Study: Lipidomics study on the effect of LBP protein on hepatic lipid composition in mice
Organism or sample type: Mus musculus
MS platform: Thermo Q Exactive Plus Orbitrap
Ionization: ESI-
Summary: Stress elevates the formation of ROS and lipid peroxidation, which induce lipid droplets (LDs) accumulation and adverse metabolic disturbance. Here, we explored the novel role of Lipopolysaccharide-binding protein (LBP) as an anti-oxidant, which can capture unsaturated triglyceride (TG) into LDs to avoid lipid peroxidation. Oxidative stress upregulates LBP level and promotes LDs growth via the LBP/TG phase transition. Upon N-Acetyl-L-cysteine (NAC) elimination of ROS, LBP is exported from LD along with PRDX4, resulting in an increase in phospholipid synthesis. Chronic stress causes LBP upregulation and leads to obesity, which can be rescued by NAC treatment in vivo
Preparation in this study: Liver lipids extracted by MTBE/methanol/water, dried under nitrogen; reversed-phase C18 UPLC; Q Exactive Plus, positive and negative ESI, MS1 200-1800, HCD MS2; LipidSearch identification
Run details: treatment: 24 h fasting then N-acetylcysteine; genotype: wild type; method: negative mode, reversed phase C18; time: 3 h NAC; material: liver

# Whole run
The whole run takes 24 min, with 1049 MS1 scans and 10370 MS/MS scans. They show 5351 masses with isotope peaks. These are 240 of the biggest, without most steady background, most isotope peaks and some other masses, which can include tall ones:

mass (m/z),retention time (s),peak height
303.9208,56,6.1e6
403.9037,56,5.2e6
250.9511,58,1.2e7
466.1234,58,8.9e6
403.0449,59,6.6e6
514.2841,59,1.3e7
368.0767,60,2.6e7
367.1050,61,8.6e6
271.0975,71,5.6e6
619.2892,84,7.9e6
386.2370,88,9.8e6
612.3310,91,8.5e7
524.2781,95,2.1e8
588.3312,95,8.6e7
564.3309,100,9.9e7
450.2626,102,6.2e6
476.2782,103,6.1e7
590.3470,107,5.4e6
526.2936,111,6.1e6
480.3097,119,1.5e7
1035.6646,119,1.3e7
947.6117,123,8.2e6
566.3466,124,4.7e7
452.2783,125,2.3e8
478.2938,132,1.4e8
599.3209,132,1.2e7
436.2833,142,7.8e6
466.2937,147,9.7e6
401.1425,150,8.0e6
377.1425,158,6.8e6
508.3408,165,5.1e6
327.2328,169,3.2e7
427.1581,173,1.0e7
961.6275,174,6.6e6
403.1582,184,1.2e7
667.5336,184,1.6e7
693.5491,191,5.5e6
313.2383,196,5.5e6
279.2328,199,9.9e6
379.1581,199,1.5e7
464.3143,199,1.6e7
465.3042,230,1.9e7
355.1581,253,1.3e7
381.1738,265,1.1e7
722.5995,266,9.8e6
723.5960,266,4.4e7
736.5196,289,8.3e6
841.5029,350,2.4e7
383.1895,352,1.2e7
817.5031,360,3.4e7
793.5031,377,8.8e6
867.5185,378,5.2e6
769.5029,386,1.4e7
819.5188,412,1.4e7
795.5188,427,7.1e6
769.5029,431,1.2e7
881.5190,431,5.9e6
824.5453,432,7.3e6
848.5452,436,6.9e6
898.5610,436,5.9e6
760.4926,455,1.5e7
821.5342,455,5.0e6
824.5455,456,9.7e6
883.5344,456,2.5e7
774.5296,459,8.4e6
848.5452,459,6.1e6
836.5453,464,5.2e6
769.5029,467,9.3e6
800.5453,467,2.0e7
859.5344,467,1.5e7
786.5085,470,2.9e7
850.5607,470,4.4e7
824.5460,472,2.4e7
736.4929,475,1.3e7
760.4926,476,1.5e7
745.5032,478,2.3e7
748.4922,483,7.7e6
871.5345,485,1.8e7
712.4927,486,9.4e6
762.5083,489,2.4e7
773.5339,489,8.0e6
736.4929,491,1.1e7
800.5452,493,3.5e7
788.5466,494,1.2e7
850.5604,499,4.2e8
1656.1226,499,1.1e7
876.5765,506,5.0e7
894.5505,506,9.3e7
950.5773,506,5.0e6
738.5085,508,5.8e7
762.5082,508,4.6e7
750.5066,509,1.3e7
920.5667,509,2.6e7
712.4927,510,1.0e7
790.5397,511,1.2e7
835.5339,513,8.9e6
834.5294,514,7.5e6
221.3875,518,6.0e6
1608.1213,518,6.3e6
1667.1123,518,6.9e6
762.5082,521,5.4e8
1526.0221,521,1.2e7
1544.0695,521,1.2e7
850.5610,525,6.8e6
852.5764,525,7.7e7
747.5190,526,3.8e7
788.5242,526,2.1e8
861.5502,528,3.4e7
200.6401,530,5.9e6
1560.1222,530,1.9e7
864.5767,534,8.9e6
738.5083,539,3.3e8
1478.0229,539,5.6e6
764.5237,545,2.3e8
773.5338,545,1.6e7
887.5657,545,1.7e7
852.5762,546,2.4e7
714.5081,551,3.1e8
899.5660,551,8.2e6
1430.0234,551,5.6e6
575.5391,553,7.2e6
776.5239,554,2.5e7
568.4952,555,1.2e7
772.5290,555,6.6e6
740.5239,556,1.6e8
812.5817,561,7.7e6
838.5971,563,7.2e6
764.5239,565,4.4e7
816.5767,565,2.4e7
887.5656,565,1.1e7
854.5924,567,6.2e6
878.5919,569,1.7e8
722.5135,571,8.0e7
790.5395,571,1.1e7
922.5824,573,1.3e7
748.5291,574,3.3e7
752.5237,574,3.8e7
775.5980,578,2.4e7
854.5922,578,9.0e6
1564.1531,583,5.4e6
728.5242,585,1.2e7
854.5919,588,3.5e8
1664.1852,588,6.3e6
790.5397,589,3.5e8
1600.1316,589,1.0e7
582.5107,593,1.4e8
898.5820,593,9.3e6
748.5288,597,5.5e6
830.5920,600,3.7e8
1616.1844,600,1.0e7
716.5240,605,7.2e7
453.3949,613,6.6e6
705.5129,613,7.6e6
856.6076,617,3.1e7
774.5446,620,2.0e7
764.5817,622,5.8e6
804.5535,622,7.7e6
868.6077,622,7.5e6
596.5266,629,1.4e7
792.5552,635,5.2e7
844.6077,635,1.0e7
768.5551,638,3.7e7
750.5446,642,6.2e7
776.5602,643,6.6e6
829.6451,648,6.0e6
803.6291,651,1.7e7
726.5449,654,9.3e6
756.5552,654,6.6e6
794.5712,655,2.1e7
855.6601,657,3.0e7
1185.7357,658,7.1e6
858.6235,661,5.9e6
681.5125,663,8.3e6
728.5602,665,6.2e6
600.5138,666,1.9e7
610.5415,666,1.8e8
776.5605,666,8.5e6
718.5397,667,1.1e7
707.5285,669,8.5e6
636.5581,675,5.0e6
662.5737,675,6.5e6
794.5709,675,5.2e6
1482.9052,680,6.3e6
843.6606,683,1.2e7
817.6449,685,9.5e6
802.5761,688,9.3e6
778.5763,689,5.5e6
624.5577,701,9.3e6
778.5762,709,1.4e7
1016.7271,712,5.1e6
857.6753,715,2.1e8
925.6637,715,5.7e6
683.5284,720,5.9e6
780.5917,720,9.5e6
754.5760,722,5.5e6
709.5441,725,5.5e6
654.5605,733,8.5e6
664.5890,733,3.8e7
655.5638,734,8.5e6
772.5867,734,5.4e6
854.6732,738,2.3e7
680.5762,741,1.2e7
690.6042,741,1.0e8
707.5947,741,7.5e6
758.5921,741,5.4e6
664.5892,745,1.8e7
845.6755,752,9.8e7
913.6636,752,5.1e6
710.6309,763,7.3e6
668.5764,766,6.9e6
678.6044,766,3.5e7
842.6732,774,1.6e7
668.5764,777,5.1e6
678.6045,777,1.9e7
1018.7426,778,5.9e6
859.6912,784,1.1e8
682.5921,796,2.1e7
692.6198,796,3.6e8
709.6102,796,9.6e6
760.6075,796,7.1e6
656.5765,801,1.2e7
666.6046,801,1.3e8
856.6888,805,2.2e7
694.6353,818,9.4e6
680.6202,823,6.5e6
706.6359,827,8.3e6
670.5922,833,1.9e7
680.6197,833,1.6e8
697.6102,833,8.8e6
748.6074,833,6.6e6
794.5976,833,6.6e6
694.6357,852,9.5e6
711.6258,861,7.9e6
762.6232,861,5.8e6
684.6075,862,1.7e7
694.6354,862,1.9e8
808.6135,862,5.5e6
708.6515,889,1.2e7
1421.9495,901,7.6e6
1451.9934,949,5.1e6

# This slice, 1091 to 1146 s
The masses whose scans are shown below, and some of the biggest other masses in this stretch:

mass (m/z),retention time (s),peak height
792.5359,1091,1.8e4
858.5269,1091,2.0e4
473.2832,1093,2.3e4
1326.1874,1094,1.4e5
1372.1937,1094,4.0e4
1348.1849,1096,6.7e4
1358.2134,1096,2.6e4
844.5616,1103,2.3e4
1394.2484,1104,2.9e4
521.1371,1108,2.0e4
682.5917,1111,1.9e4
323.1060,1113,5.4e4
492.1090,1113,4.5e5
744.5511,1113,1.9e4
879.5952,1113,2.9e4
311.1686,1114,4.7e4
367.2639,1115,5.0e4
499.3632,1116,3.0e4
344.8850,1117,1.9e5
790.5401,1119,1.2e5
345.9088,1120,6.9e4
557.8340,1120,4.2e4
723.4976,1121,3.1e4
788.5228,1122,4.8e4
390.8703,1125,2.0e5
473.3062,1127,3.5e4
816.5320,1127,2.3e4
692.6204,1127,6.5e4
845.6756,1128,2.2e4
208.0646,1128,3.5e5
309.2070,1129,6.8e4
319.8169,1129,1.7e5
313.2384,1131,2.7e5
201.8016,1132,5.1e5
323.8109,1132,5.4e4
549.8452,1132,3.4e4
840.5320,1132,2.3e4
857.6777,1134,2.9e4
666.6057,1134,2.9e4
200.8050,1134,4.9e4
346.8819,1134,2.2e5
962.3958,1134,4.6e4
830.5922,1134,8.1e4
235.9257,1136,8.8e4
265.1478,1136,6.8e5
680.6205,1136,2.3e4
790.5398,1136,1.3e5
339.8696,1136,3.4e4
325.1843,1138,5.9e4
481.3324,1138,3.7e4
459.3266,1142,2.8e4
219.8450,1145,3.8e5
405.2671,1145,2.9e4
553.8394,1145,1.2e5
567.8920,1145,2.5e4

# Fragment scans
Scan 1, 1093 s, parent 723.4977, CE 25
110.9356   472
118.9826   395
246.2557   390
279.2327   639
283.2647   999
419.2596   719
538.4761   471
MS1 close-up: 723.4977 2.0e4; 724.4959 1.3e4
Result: Probably PA 38:4, C41H73O8P, as [M-H]-.
Annotated peaks:
279.2327: C18H31O2-
283.2647: C18H35O2-
538.4761: C37H62O2-•

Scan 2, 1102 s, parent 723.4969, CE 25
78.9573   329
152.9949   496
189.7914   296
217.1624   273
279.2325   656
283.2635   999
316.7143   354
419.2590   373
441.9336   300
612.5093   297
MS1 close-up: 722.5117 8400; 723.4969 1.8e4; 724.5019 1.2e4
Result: Likely formula C41H73O8P ([M-H]-, ion C41H72O8P-).

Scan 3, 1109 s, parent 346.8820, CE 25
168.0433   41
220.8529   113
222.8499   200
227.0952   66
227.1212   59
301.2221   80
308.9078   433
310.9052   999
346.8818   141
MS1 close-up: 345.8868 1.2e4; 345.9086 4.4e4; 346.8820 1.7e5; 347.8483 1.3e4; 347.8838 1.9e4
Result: Likely inorganic or metal-containing ion.

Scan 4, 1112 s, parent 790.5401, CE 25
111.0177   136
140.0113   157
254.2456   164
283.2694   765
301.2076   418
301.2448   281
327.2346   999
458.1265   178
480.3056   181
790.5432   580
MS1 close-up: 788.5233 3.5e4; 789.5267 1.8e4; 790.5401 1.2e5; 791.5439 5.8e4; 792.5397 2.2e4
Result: Composition C45H77NO8P-; not identified further.

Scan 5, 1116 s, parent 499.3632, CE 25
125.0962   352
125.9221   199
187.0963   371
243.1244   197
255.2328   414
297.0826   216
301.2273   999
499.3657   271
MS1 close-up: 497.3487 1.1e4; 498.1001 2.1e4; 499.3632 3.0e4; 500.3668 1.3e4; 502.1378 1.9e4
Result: Composition C28H51O7-; not identified further. A better scan would help confirm this.

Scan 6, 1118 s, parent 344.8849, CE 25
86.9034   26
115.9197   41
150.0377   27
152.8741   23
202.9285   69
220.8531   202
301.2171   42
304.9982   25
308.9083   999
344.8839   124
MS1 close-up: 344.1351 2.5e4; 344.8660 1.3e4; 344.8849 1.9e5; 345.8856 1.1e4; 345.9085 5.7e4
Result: Likely inorganic or metal-containing ion.

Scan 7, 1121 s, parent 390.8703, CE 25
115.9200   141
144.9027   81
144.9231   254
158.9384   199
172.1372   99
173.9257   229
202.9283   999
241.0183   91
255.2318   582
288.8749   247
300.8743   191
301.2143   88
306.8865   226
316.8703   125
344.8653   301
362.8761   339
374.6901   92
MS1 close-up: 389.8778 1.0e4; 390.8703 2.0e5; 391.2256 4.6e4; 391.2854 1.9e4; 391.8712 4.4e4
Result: Likely inorganic or metal-containing ion.

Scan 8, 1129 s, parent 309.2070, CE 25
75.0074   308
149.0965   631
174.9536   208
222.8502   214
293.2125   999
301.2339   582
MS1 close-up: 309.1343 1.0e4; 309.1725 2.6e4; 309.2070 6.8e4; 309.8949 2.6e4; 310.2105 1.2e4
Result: Tentative composition C18H29O4-. A better scan would help confirm this.

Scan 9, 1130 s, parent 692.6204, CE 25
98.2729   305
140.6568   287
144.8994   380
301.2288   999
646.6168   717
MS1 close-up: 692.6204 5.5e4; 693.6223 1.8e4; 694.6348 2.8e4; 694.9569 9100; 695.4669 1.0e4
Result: Tentative composition C43H82NO5-.

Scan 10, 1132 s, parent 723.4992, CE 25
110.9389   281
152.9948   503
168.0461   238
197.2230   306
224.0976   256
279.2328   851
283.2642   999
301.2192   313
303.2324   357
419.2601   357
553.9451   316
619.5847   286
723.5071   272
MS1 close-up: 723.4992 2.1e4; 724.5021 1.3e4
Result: [M-H]- of PA 18:0_20:4, C41H73O8P (rule-based lipid annotation). Double-bond positions are not determined.
Annotated peaks:
152.9948: C3H6O5P-
279.2328: C18H31O2-
283.2642: C18H35O2-
303.2324: C20H31O2-

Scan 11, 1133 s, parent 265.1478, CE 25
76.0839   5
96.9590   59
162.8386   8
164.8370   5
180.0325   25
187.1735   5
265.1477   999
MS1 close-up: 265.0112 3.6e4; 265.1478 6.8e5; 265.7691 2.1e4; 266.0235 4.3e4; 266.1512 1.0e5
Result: Tentative composition C12H25O4S-. A better scan would help confirm this.

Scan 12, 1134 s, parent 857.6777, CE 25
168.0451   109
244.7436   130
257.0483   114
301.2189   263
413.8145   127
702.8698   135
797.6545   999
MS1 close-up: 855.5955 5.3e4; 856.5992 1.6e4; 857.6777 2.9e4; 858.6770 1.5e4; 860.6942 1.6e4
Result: Lipid SM 42:2;O2 (C47H93N2O6P, [M+HCOO]-); chains and positions are not fixed.
Annotated peaks:
168.0451: C11H6NO-
797.6545: C46H90N2O6P-

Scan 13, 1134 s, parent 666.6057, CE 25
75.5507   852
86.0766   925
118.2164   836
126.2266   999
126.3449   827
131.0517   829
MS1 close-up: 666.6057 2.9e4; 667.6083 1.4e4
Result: Tentative composition C41H80NO5-. A better scan would help confirm this. Much of the strong signal is not assigned to this ion.

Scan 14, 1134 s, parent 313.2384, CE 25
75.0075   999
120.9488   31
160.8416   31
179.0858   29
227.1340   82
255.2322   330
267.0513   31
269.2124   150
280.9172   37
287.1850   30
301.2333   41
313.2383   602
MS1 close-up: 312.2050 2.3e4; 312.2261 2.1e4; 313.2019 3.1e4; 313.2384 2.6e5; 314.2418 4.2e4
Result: Likely formula C18H34O4 ([M-H]-, ion C18H33O4-).

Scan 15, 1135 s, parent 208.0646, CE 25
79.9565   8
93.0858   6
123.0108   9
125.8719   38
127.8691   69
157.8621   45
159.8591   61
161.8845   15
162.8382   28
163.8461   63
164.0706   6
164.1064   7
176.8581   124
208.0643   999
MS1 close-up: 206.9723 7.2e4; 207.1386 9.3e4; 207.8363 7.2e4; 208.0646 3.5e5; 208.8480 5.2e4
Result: Likely inorganic or metal-containing ion.

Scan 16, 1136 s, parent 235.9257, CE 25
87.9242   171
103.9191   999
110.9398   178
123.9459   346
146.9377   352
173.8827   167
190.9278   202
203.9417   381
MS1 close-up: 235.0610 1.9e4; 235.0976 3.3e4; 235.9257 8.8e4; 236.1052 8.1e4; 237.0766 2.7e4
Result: Likely inorganic or metal-containing ion. The spectrum may be mixed.

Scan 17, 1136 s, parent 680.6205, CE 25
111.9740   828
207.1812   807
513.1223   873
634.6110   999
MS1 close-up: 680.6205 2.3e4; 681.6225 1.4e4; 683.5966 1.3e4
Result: Composition C42H82NO5-; not identified further. Much of the strong signal is not assigned to this ion.

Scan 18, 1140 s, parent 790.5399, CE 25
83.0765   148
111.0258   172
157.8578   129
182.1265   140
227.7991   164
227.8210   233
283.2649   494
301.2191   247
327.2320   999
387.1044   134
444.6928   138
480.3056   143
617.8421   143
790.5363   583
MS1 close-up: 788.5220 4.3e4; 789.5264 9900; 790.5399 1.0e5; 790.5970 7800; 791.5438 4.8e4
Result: Likely formula C45H78NO8P ([M-H]-, ion C45H77NO8P-).

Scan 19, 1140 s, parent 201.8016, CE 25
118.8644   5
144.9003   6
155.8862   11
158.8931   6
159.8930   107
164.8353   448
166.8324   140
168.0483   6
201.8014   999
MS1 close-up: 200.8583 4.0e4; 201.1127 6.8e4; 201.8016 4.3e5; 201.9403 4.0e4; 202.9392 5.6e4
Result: Likely inorganic or metal-containing ion.

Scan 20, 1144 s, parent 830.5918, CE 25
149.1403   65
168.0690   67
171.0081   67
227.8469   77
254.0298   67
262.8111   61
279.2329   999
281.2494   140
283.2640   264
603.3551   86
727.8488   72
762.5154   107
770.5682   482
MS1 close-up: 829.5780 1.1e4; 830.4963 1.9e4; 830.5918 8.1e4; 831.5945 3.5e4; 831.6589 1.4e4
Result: PC 36:2, C44H84NO8P, [M+HCOO]-; phosphatidylcholine by its class-specific fragments.
Annotated peaks:
254.0298: C10H8NO7-
279.2329: C18H31O2-
281.2494: C18H33O2-
283.2640: C18H35O2-
770.5682: C43H81NO8P-

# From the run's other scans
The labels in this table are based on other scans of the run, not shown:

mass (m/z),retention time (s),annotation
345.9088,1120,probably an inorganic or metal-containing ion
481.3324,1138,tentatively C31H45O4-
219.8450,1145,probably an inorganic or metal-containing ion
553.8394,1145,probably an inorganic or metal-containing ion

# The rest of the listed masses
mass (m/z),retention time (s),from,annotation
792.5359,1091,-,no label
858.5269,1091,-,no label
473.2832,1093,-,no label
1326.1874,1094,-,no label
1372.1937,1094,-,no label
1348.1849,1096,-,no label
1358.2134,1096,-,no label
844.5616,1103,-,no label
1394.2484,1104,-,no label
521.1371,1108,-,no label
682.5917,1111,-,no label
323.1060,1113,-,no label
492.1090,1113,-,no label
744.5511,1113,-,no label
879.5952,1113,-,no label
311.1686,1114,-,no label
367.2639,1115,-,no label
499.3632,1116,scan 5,probably C28H51O7-
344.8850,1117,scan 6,probably an inorganic or metal-containing ion
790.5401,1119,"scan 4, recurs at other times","probably C45H77NO8P- (perhaps background, or a peak's tail)"
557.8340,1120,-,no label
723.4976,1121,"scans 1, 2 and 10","likely PA 38:4, C41H73O8P [M-H]-"
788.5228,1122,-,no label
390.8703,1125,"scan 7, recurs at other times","probably an inorganic or metal-containing ion (perhaps background, or a peak's tail)"
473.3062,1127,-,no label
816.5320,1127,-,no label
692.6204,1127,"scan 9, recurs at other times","tentatively C43H82NO5- (perhaps background, or a peak's tail)"
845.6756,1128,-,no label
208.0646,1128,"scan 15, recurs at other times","probably an inorganic or metal-containing ion (perhaps background, or a peak's tail)"
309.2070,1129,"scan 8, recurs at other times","tentatively C18H29O4- (perhaps background, or a peak's tail)"
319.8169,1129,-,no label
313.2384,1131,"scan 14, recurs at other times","probably C18H34O4 [M-H]- (perhaps background, or a peak's tail)"
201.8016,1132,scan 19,probably an inorganic or metal-containing ion
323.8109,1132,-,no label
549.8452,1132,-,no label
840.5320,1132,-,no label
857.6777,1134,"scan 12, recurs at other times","SM 42:2;O2, C47H93N2O6P [M+HCOO]- (perhaps background, or a peak's tail)"
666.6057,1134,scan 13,tentatively C41H80NO5- (the spectrum may be mixed)
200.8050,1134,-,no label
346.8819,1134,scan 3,probably an inorganic or metal-containing ion
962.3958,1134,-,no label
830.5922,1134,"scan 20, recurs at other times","PC 36:2, C44H84NO8P [M+HCOO]- (perhaps background, or a peak's tail)"
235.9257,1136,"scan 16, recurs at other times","probably an inorganic or metal-containing ion (perhaps background, or a peak's tail)"
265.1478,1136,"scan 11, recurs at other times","tentatively C12H25O4S- (perhaps background, or a peak's tail)"
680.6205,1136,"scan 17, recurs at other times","probably C42H82NO5- (the spectrum may be mixed) (perhaps background, or a peak's tail)"
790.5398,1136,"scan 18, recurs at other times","probably C45H78NO8P [M-H]- (perhaps background, or a peak's tail)"
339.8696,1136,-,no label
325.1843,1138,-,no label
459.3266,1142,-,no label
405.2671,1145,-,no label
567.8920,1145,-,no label